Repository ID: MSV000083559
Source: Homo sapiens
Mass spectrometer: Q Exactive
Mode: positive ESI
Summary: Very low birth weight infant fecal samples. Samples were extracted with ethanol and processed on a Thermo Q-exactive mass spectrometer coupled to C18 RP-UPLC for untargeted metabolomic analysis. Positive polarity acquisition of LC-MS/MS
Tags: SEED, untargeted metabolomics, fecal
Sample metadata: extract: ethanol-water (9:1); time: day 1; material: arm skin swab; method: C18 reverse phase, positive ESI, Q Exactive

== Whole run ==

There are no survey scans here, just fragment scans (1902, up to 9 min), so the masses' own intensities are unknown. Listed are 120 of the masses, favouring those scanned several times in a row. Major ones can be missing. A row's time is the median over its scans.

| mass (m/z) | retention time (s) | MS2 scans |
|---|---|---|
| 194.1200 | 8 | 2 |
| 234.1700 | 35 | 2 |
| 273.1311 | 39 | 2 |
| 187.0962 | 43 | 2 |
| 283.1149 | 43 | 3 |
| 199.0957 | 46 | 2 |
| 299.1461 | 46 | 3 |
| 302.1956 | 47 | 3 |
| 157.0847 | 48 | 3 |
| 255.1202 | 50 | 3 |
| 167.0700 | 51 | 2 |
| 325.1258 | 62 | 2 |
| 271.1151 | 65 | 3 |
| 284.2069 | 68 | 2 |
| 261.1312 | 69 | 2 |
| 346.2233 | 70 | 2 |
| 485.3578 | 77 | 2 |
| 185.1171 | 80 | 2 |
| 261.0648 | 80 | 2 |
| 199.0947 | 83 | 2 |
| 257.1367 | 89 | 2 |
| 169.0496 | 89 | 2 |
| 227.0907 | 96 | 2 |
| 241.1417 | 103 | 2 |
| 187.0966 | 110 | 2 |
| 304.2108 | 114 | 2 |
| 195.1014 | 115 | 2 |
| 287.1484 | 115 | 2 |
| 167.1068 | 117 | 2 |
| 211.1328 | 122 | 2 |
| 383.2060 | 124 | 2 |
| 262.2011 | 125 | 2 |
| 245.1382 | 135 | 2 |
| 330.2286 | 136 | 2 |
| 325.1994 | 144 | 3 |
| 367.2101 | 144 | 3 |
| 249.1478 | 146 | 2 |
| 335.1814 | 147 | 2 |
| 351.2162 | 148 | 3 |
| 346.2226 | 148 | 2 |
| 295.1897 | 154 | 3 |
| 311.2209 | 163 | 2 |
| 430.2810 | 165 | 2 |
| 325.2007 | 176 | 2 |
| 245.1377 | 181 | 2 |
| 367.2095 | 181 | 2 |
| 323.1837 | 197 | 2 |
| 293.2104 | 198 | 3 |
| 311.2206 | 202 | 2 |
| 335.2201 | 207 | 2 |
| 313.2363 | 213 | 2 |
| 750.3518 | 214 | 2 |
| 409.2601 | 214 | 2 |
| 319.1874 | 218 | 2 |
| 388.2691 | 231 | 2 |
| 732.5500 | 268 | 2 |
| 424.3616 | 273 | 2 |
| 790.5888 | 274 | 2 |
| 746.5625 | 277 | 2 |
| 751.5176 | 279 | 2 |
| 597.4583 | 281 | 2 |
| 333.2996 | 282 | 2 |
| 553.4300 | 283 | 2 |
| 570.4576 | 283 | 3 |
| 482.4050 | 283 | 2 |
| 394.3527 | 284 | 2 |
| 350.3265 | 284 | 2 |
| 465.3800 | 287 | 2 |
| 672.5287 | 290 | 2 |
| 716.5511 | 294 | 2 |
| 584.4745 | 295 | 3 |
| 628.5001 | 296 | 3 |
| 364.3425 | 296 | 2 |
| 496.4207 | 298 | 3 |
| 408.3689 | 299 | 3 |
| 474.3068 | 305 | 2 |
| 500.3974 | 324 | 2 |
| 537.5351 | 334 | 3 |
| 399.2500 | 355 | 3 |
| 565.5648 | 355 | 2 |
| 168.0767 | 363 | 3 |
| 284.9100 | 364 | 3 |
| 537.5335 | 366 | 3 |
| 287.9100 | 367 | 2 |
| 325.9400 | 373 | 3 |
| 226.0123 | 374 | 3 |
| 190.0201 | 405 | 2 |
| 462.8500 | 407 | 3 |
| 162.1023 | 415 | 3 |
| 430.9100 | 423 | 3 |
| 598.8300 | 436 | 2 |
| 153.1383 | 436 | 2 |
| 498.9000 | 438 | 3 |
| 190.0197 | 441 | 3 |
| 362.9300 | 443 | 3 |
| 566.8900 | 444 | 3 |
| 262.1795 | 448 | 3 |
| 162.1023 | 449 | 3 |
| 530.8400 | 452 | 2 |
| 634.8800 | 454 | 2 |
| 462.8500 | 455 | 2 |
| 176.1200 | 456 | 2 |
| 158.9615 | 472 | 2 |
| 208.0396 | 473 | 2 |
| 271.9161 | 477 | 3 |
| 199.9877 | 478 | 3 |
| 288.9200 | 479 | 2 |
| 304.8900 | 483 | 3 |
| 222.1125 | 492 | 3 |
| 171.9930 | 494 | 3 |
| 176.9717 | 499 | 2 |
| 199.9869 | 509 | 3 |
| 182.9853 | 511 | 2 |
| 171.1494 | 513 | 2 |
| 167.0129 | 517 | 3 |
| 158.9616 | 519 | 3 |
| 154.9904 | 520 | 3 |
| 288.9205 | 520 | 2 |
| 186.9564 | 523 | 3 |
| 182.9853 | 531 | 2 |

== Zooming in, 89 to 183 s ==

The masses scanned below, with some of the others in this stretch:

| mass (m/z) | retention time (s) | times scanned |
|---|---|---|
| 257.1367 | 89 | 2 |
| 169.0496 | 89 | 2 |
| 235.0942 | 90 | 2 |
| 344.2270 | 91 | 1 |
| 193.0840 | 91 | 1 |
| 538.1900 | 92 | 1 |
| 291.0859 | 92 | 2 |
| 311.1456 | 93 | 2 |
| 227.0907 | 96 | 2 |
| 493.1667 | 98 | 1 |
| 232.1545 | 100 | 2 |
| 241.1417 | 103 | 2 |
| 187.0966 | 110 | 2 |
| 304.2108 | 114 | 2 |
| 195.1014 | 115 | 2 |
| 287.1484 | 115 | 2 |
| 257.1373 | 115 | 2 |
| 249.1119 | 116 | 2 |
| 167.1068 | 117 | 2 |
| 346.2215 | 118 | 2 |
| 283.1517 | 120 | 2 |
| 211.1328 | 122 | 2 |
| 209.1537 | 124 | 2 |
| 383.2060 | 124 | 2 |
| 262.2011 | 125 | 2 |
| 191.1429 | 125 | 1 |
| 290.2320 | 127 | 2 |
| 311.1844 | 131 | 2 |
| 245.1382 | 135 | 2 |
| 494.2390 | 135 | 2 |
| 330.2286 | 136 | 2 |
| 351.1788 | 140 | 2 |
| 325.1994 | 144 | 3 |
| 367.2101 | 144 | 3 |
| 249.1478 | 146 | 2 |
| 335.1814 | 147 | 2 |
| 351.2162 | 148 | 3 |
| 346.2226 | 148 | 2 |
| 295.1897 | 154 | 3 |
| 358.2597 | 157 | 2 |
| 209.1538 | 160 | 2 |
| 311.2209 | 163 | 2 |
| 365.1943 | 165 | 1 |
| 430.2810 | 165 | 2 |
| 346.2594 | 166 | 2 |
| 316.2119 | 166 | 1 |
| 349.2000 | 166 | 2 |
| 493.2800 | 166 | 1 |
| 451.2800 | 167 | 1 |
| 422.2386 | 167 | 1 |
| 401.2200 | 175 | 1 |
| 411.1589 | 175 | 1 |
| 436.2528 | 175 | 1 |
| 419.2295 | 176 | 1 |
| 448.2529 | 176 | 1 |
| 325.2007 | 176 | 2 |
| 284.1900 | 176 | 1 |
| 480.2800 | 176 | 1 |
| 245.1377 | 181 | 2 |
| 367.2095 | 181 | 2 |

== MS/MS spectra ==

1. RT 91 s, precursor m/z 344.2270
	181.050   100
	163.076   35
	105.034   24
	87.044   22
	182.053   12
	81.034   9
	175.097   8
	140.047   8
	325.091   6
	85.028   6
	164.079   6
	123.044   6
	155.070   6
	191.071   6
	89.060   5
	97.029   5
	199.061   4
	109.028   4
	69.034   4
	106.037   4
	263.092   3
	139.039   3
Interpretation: Composition C14H34NO8+; not identified further. A better scan would help confirm this.

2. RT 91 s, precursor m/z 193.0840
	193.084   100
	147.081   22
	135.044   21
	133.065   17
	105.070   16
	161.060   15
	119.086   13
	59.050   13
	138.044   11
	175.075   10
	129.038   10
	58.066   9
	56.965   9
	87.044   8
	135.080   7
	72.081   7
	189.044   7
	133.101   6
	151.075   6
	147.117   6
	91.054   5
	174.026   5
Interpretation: Best ion formula, uncertain: C9H14NaO3+. This spectrum alone may not be enough to confirm it.

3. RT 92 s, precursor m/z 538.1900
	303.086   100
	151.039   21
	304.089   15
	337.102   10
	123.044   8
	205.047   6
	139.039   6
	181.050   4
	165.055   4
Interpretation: Candidate ion formulas, none certain: C23H33NNaO12+ 0.35. By mass alone: 139.039 C7H7O3+.

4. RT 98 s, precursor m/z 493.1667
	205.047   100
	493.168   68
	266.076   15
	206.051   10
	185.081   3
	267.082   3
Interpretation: Likely formula C22H30O11 ([M+Na]+, ion C22H30NaO11+).
Peak formulas, by exact mass: 493.168 C22H30NaO11+ (precursor); 266.076 C11H15NaO6+•; 205.047 C9H10NaO4+
Ranked candidates for C22H30O11 [M+Na]+: COc1cc(C(O)C(CO)Oc2c(OC)cc(C(O)C(O)CO)cc2OC)cc(OC)c1O (in silico) (0.18); other (0.82)

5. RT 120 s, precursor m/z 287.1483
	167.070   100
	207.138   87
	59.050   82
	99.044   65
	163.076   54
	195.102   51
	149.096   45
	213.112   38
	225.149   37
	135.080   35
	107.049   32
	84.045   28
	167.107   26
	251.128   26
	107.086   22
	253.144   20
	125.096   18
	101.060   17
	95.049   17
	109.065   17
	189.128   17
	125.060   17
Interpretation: Likely formula C14H22O6 ([M+H]+, ion C14H23O6+).
Peak formulas, by exact mass: 251.128 C14H19O4+ loss of 2 H2O; 225.149 C13H21O3+ loss of CH2O3; 213.112 C11H17O4+ loss of C3H6O2; 207.138 C13H19O2+ loss of CH4O4; 195.102 C11H15O3+ loss of C3H8O3; 189.128 C13H17O+; 167.107 C10H15O2+; 167.070 C9H11O3+; 149.096 C10H13O+; 135.080 C9H11O+; 125.096 C8H13O+; 125.060 C7H9O2+; 109.065 C7H9O+; 107.086 C8H11+; 107.049 C7H7O+; 101.060 C5H9O2+; 99.044 C5H7O2+; 95.049 C6H7O+; 59.050 C3H7O+

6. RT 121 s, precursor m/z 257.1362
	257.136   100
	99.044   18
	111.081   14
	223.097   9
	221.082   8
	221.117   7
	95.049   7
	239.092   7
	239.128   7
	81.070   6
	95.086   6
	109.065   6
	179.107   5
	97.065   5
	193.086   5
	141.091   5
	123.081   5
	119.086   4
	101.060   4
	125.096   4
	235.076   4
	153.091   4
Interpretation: Likely formula C11H22O5 ([M+Na]+, ion C11H22NaO5+). This ion alone may not settle the call.
Peak formulas, by exact mass: 257.136 C11H22NaO5+ (precursor); 179.107 C11H15O2+; 153.091 C9H13O2+; 141.091 C8H13O2+; 125.096 C8H13O+; 123.081 C8H11O+; 119.086 C9H11+; 111.081 C7H11O+; 109.065 C7H9O+; 101.060 C5H9O2+; 99.044 C5H7O2+; 97.065 C6H9O+; 95.086 C7H11+; 95.049 C6H7O+; 81.070 C6H9+

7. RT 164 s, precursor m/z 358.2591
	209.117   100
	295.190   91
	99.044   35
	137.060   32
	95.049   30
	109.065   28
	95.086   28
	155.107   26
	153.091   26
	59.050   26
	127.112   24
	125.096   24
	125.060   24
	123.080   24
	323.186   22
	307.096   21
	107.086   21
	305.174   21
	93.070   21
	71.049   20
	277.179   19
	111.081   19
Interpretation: Likely formula C19H32O5 ([M+NH4]+, ion C19H36NO5+). A better scan would help confirm this.
Peak formulas, by exact mass: 295.190 C17H27O4+; 277.179 C17H25O3+; 155.107 C9H15O2+; 153.091 C9H13O2+; 137.060 C8H9O2+; 127.112 C8H15O+; 125.096 C8H13O+; 125.060 C7H9O2+; 123.080 C8H11O+; 111.081 C7H11O+; 109.065 C7H9O+; 107.086 C8H11+; 99.044 C5H7O2+; 95.086 C7H11+; 95.049 C6H7O+; 93.070 C7H9+; 71.049 C4H7O+; 59.050 C3H7O+

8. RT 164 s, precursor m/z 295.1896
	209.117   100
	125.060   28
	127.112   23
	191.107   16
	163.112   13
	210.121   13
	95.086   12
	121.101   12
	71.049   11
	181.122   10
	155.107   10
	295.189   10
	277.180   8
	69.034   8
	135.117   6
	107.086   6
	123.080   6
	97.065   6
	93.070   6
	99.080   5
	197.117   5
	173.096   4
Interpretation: Likely formula C17H26O4 ([M+H]+, ion C17H27O4+).
Peak formulas, by exact mass: 295.189 C17H27O4+ (precursor); 277.180 C17H25O3+ loss of H2O; 209.117 C12H17O3+ loss of C5H10O; 197.117 C11H17O3+ loss of C6H10O; 191.107 C12H15O2+; 181.122 C11H17O2+; 163.112 C11H15O+; 155.107 C9H15O2+; 135.117 C10H15+; 127.112 C8H15O+; 125.060 C7H9O2+; 123.080 C8H11O+; 121.101 C9H13+; 107.086 C8H11+; 99.080 C6H11O+; 97.065 C6H9O+; 95.086 C7H11+; 93.070 C7H9+; 71.049 C4H7O+; 69.034 C4H5O+

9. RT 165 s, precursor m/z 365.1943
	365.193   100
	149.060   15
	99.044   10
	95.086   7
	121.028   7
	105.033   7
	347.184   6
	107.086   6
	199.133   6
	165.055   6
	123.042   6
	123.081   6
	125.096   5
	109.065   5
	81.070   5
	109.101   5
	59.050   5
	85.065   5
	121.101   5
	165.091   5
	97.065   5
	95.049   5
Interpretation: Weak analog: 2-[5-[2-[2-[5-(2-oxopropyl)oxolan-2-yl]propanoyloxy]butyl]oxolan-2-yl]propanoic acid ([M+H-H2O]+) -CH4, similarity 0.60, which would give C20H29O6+. Candidate ion formulas, none certain: C20H29O6+ 0.70. Top candidate: [M+H]+ of C20H28O6. Assuming C20H29O6+: fragments: 347.184 C20H27O5+, 199.133 C11H19O3+, 165.091 C10H13O2+, 165.055 C9H9O3+, 149.060 C9H9O2+, 125.096 C8H13O+, 123.081 C8H11O+, 121.101 C9H13+, 121.028 C7H5O2+, 109.101 C8H13+, 109.065 C7H9O+, 107.086 C8H11+, 105.033 C7H5O+, 99.044 C5H7O2+, 97.065 C6H9O+, 95.086 C7H11+, 95.049 C6H7O+, 85.065 C5H9O+, 81.070 C6H9+, 59.050 C3H7O+. Neutral losses: H2O to 347.184.

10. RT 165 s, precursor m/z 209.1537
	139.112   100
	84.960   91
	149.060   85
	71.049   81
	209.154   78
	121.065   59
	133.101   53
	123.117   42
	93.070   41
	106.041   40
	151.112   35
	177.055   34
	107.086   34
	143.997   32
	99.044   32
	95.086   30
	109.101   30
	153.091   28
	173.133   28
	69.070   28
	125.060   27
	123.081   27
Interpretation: Likely formula C13H20O2 ([M+H]+, ion C13H21O2+).
Peak formulas, by exact mass: 209.154 C13H21O2+ (precursor); 173.133 C13H17+ loss of 2 H2O; 153.091 C9H13O2+ loss of C4H8; 151.112 C10H15O+ loss of C3H6O; 139.112 C9H15O+ loss of C4H6O; 133.101 C10H13+ loss of C3H8O2; 125.060 C7H9O2+ loss of C6H12; 123.117 C9H15+ loss of C4H6O2; 123.081 C8H11O+ loss of C5H10O; 121.065 C8H9O+ loss of C5H12O; 109.101 C8H13+; 107.086 C8H11+; 106.041 C7H6O+•; 99.044 C5H7O2+; 95.086 C7H11+; 93.070 C7H9+; 71.049 C4H7O+; 69.070 C5H9+

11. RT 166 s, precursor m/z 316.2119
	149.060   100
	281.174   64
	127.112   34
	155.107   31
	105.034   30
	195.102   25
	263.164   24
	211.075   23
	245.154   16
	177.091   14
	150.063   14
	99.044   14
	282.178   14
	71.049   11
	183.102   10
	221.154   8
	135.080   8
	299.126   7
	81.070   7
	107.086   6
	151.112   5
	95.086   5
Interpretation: Likely formula C16H26O5 ([M+NH4]+, ion C16H30NO5+).
Peak formulas, by exact mass: 281.174 C16H25O4+ loss of H2O + NH3; 263.164 C16H23O3+ loss of 2 H2O + NH3; 245.154 C16H21O2+; 221.154 C14H21O2+; 183.102 C10H15O3+; 155.107 C9H15O2+; 151.112 C10H15O+; 149.060 C9H9O2+; 135.080 C9H11O+; 127.112 C8H15O+; 107.086 C8H11+; 105.034 C7H5O+; 99.044 C5H7O2+; 95.086 C7H11+; 81.070 C6H9+; 71.049 C4H7O+

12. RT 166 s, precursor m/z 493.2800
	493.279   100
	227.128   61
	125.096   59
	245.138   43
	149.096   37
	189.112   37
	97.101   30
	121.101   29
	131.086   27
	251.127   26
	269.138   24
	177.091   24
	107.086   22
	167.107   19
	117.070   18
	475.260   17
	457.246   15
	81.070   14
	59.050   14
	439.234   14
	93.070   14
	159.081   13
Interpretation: Best ion formula, uncertain: C27H41O8+. A better scan would help confirm this.
Peak formulas, by exact mass: 493.279 C27H41O8+ (precursor); 439.234 C23H35O8+ loss of C4H6; 269.138 C14H21O5+; 251.127 C14H19O4+; 245.138 C12H21O5+; 227.128 C12H19O4+; 189.112 C9H17O4+; 177.091 C11H13O2+; 167.107 C10H15O2+; 159.081 C11H11O+; 149.096 C10H13O+; 131.086 C10H11+; 125.096 C8H13O+; 121.101 C9H13+; 117.070 C9H9+; 107.086 C8H11+; 97.101 C7H13+; 93.070 C7H9+; 81.070 C6H9+; 59.050 C3H7O+

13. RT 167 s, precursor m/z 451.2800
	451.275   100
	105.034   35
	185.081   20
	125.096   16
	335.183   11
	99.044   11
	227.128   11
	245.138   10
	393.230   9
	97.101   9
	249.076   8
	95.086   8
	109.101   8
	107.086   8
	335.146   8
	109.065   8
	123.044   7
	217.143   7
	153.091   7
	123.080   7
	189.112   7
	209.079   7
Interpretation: Candidate ion formulas, none certain: C24H39N2O6+ 0.31. By mass alone: 109.101 C8H13+, 109.065 C7H9O+, 107.086 C8H11+, 97.101 C7H13+, 95.086 C7H11+.

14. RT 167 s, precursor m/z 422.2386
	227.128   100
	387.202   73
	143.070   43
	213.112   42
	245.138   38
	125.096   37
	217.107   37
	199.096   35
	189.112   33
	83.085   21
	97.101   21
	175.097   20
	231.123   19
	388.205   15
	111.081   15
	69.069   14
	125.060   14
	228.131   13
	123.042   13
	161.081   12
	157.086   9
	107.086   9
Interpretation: Best ion formula, uncertain: C19H36NO9+.
Peak formulas, by exact mass: 387.202 C19H31O8+ loss of H2O + NH3; 245.138 C12H21O5+; 231.123 C11H19O5+; 227.128 C12H19O4+; 217.107 C10H17O5+; 213.112 C11H17O4+; 199.096 C10H15O4+; 189.112 C9H17O4+; 175.097 C8H15O4+; 161.081 C7H13O4+; 157.086 C8H13O3+; 143.070 C7H11O3+; 125.096 C8H13O+; 125.060 C7H9O2+; 111.081 C7H11O+; 107.086 C8H11+; 97.101 C7H13+; 83.085 C6H11+; 69.069 C5H9+

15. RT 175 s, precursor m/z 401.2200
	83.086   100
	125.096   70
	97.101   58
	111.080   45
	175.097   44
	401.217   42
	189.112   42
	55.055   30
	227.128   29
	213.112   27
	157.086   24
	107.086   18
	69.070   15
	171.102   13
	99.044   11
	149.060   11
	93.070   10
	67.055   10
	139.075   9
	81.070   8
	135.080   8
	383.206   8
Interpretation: Candidate ion formulas, none certain: C21H29N4O4+ 0.11. By mass alone: 107.086 C8H11+, 97.101 C7H13+, 93.070 C7H9+, 83.086 C6H11+, 81.070 C6H9+, 69.070 C5H9+, 67.055 C5H7+, 55.055 C4H7+.

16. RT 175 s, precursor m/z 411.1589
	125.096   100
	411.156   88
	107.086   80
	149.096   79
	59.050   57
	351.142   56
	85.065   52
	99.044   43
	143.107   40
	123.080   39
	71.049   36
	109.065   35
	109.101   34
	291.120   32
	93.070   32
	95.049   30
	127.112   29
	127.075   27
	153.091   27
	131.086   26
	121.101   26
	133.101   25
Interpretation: Candidate ion formulas, none certain: C27H23O4+ 0.58. Assuming C27H23O4+: fragments: 153.091 C9H13O2+, 149.096 C10H13O+, 133.101 C10H13+, 131.086 C10H11+, 127.075 C7H11O2+, 125.096 C8H13O+, 123.080 C8H11O+, 121.101 C9H13+, 109.101 C8H13+, 109.065 C7H9O+, 107.086 C8H11+, 99.044 C5H7O2+, 95.049 C6H7O+, 93.070 C7H9+, 85.065 C5H9O+, 71.049 C4H7O+, 59.050 C3H7O+.

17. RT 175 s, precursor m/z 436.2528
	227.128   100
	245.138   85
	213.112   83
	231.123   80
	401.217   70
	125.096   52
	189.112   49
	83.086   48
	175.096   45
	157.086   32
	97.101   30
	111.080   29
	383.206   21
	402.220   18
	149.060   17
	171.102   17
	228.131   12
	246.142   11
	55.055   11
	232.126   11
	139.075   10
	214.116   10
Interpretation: Best ion formula, uncertain: C20H38NO9+.
Peak formulas, by exact mass: 401.217 C20H33O8+ loss of H2O + NH3; 383.206 C20H31O7+ loss of 2 H2O + NH3; 245.138 C12H21O5+; 231.123 C11H19O5+; 227.128 C12H19O4+; 213.112 C11H17O4+; 189.112 C9H17O4+; 175.096 C8H15O4+; 171.102 C9H15O3+; 157.086 C8H13O3+; 149.060 C9H9O2+; 139.075 C8H11O2+; 125.096 C8H13O+; 111.080 C7H11O+; 97.101 C7H13+; 83.086 C6H11+; 55.055 C4H7+

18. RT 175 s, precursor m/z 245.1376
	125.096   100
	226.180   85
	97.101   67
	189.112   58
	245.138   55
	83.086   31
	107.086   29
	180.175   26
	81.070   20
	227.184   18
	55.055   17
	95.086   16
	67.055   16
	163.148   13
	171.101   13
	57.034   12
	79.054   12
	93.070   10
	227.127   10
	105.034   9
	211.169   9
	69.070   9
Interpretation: Best ion formula, uncertain: C12H21O5+.
Peak formulas, by exact mass: 245.138 C12H21O5+ (precursor); 227.127 C12H19O4+ loss of H2O; 189.112 C9H17O4+ loss of C3H4O; 171.101 C9H15O3+ loss of C3H6O2; 125.096 C8H13O+; 107.086 C8H11+; 105.034 C7H5O+; 97.101 C7H13+; 95.086 C7H11+; 93.070 C7H9+; 83.086 C6H11+; 81.070 C6H9+; 79.054 C6H7+; 69.070 C5H9+; 67.055 C5H7+; 57.034 C3H5O+; 55.055 C4H7+

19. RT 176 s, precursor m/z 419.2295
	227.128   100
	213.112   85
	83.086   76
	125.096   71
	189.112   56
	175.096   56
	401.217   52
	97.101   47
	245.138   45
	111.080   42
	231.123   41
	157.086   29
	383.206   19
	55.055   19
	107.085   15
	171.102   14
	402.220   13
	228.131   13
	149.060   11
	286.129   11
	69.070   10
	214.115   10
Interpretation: Best ion formula, uncertain: C20H35O9+.
Peak formulas, by exact mass: 401.217 C20H33O8+ loss of H2O; 383.206 C20H31O7+ loss of 2 H2O; 245.138 C12H21O5+; 231.123 C11H19O5+; 227.128 C12H19O4+; 213.112 C11H17O4+; 189.112 C9H17O4+; 175.096 C8H15O4+; 171.102 C9H15O3+; 157.086 C8H13O3+; 149.060 C9H9O2+; 125.096 C8H13O+; 111.080 C7H11O+; 107.085 C8H11+; 97.101 C7H13+; 83.086 C6H11+; 69.070 C5H9+; 55.055 C4H7+

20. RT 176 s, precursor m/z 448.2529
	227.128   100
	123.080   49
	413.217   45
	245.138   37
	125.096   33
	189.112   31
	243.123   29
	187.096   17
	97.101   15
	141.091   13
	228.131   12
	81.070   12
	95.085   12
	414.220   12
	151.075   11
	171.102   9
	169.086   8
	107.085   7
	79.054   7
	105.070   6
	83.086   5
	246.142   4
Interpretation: Best ion formula, uncertain: C21H38NO9+.
Peak formulas, by exact mass: 413.217 C21H33O8+ loss of H2O + NH3; 245.138 C12H21O5+; 243.123 C12H19O5+; 227.128 C12H19O4+; 189.112 C9H17O4+; 187.096 C9H15O4+; 171.102 C9H15O3+; 169.086 C9H13O3+; 151.075 C9H11O2+; 141.091 C8H13O2+; 125.096 C8H13O+; 123.080 C8H11O+; 107.085 C8H11+; 105.070 C8H9+; 97.101 C7H13+; 95.085 C7H11+; 83.086 C6H11+; 81.070 C6H9+; 79.054 C6H7+

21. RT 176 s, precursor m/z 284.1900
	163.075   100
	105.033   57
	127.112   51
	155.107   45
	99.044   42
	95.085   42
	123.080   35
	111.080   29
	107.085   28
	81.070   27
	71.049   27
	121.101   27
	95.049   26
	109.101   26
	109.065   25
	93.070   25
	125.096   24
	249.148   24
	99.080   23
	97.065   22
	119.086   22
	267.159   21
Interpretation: By mass alone: 121.101 C9H13+, 119.086 C9H11+, 109.101 C8H13+, 107.085 C8H11+, 95.085 C7H11+, 93.070 C7H9+, 81.070 C6H9+, 71.049 C4H7O+.

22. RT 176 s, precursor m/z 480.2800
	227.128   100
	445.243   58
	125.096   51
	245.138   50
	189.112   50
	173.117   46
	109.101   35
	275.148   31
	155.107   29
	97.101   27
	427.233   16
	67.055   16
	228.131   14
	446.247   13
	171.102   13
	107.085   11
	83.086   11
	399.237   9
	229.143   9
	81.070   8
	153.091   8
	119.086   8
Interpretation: Best ion formula, uncertain: C22H42NO10+.
Peak formulas, by exact mass: 445.243 C22H37O9+ loss of H2O + NH3; 427.233 C22H35O8+ loss of 2 H2O + NH3; 399.237 C21H35O7+; 275.148 C13H23O6+; 245.138 C12H21O5+; 229.143 C12H21O4+; 227.128 C12H19O4+; 189.112 C9H17O4+; 173.117 C9H17O3+; 171.102 C9H15O3+; 155.107 C9H15O2+; 153.091 C9H13O2+; 125.096 C8H13O+; 119.086 C9H11+; 109.101 C8H13+; 107.085 C8H11+; 97.101 C7H13+; 83.086 C6H11+; 81.070 C6H9+; 67.055 C5H7+

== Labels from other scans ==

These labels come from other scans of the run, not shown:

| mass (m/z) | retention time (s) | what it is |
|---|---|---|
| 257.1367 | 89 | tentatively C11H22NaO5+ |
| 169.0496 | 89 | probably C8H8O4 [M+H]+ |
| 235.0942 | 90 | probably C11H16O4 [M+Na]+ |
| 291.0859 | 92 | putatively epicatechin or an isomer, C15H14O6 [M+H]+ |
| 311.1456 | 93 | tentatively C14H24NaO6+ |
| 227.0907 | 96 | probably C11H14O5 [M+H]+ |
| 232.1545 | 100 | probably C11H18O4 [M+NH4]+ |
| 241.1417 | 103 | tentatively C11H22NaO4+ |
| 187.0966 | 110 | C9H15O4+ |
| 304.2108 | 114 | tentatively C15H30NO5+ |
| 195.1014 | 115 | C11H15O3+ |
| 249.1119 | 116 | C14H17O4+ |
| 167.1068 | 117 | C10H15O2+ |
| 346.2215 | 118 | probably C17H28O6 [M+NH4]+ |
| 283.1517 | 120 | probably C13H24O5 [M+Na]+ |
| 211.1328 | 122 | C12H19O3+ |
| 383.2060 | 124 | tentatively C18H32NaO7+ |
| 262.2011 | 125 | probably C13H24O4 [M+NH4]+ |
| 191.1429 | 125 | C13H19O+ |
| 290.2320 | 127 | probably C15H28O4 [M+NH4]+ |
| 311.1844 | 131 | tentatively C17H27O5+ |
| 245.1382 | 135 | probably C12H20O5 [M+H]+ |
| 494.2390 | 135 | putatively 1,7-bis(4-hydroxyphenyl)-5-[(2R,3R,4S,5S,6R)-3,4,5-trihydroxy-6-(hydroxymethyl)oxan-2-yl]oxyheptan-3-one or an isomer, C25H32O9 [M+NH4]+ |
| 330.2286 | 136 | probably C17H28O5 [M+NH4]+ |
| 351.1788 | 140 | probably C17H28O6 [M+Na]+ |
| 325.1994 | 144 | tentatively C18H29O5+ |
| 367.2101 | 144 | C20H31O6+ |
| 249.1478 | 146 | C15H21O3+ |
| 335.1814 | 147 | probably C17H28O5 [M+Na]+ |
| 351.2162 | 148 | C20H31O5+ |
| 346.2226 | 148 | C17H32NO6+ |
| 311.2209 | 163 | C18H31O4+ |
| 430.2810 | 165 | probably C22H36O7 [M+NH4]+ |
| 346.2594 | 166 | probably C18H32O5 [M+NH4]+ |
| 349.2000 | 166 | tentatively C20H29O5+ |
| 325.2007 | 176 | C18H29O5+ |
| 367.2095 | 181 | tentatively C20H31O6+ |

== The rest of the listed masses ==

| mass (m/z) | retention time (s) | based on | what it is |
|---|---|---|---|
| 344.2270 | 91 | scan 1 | probably C14H34NO8+ |
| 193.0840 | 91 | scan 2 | tentatively C9H14NaO3+ |
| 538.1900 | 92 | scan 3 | unassigned |
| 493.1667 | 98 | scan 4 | probably C22H30O11 [M+Na]+ |
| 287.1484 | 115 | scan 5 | probably C14H22O6 [M+H]+ |
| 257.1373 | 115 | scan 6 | probably C11H22O5 [M+Na]+ |
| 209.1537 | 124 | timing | probably [M+H-2H2O]+ of the molecule that gives 262.2011 (C13H24O4) |
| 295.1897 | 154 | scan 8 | probably C17H26O4 [M+H]+ |
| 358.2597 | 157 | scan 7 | probably C19H32O5 [M+NH4]+ |
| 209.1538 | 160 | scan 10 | probably C13H20O2 [M+H]+ |
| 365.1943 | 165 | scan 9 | unassigned |
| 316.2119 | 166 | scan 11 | probably C16H26O5 [M+NH4]+ |
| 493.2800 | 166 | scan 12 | tentatively C27H41O8+ |
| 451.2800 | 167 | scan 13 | unassigned |
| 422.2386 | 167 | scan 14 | tentatively C19H36NO9+ |
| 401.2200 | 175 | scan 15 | unassigned |
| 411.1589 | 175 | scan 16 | unassigned |
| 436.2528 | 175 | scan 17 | tentatively C20H38NO9+ |
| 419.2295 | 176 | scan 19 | tentatively C20H35O9+ |
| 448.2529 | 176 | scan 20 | tentatively C21H38NO9+ |
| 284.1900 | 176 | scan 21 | unassigned |
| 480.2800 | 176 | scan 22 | tentatively C22H42NO10+ |
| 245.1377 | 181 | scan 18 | tentatively C12H21O5+ |

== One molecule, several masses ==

- At 125 s, 2 masses probably come from one molecule, C13H24O4: 262.2011 [M+NH4]+ and 209.1537 [M+H-2H2O]+.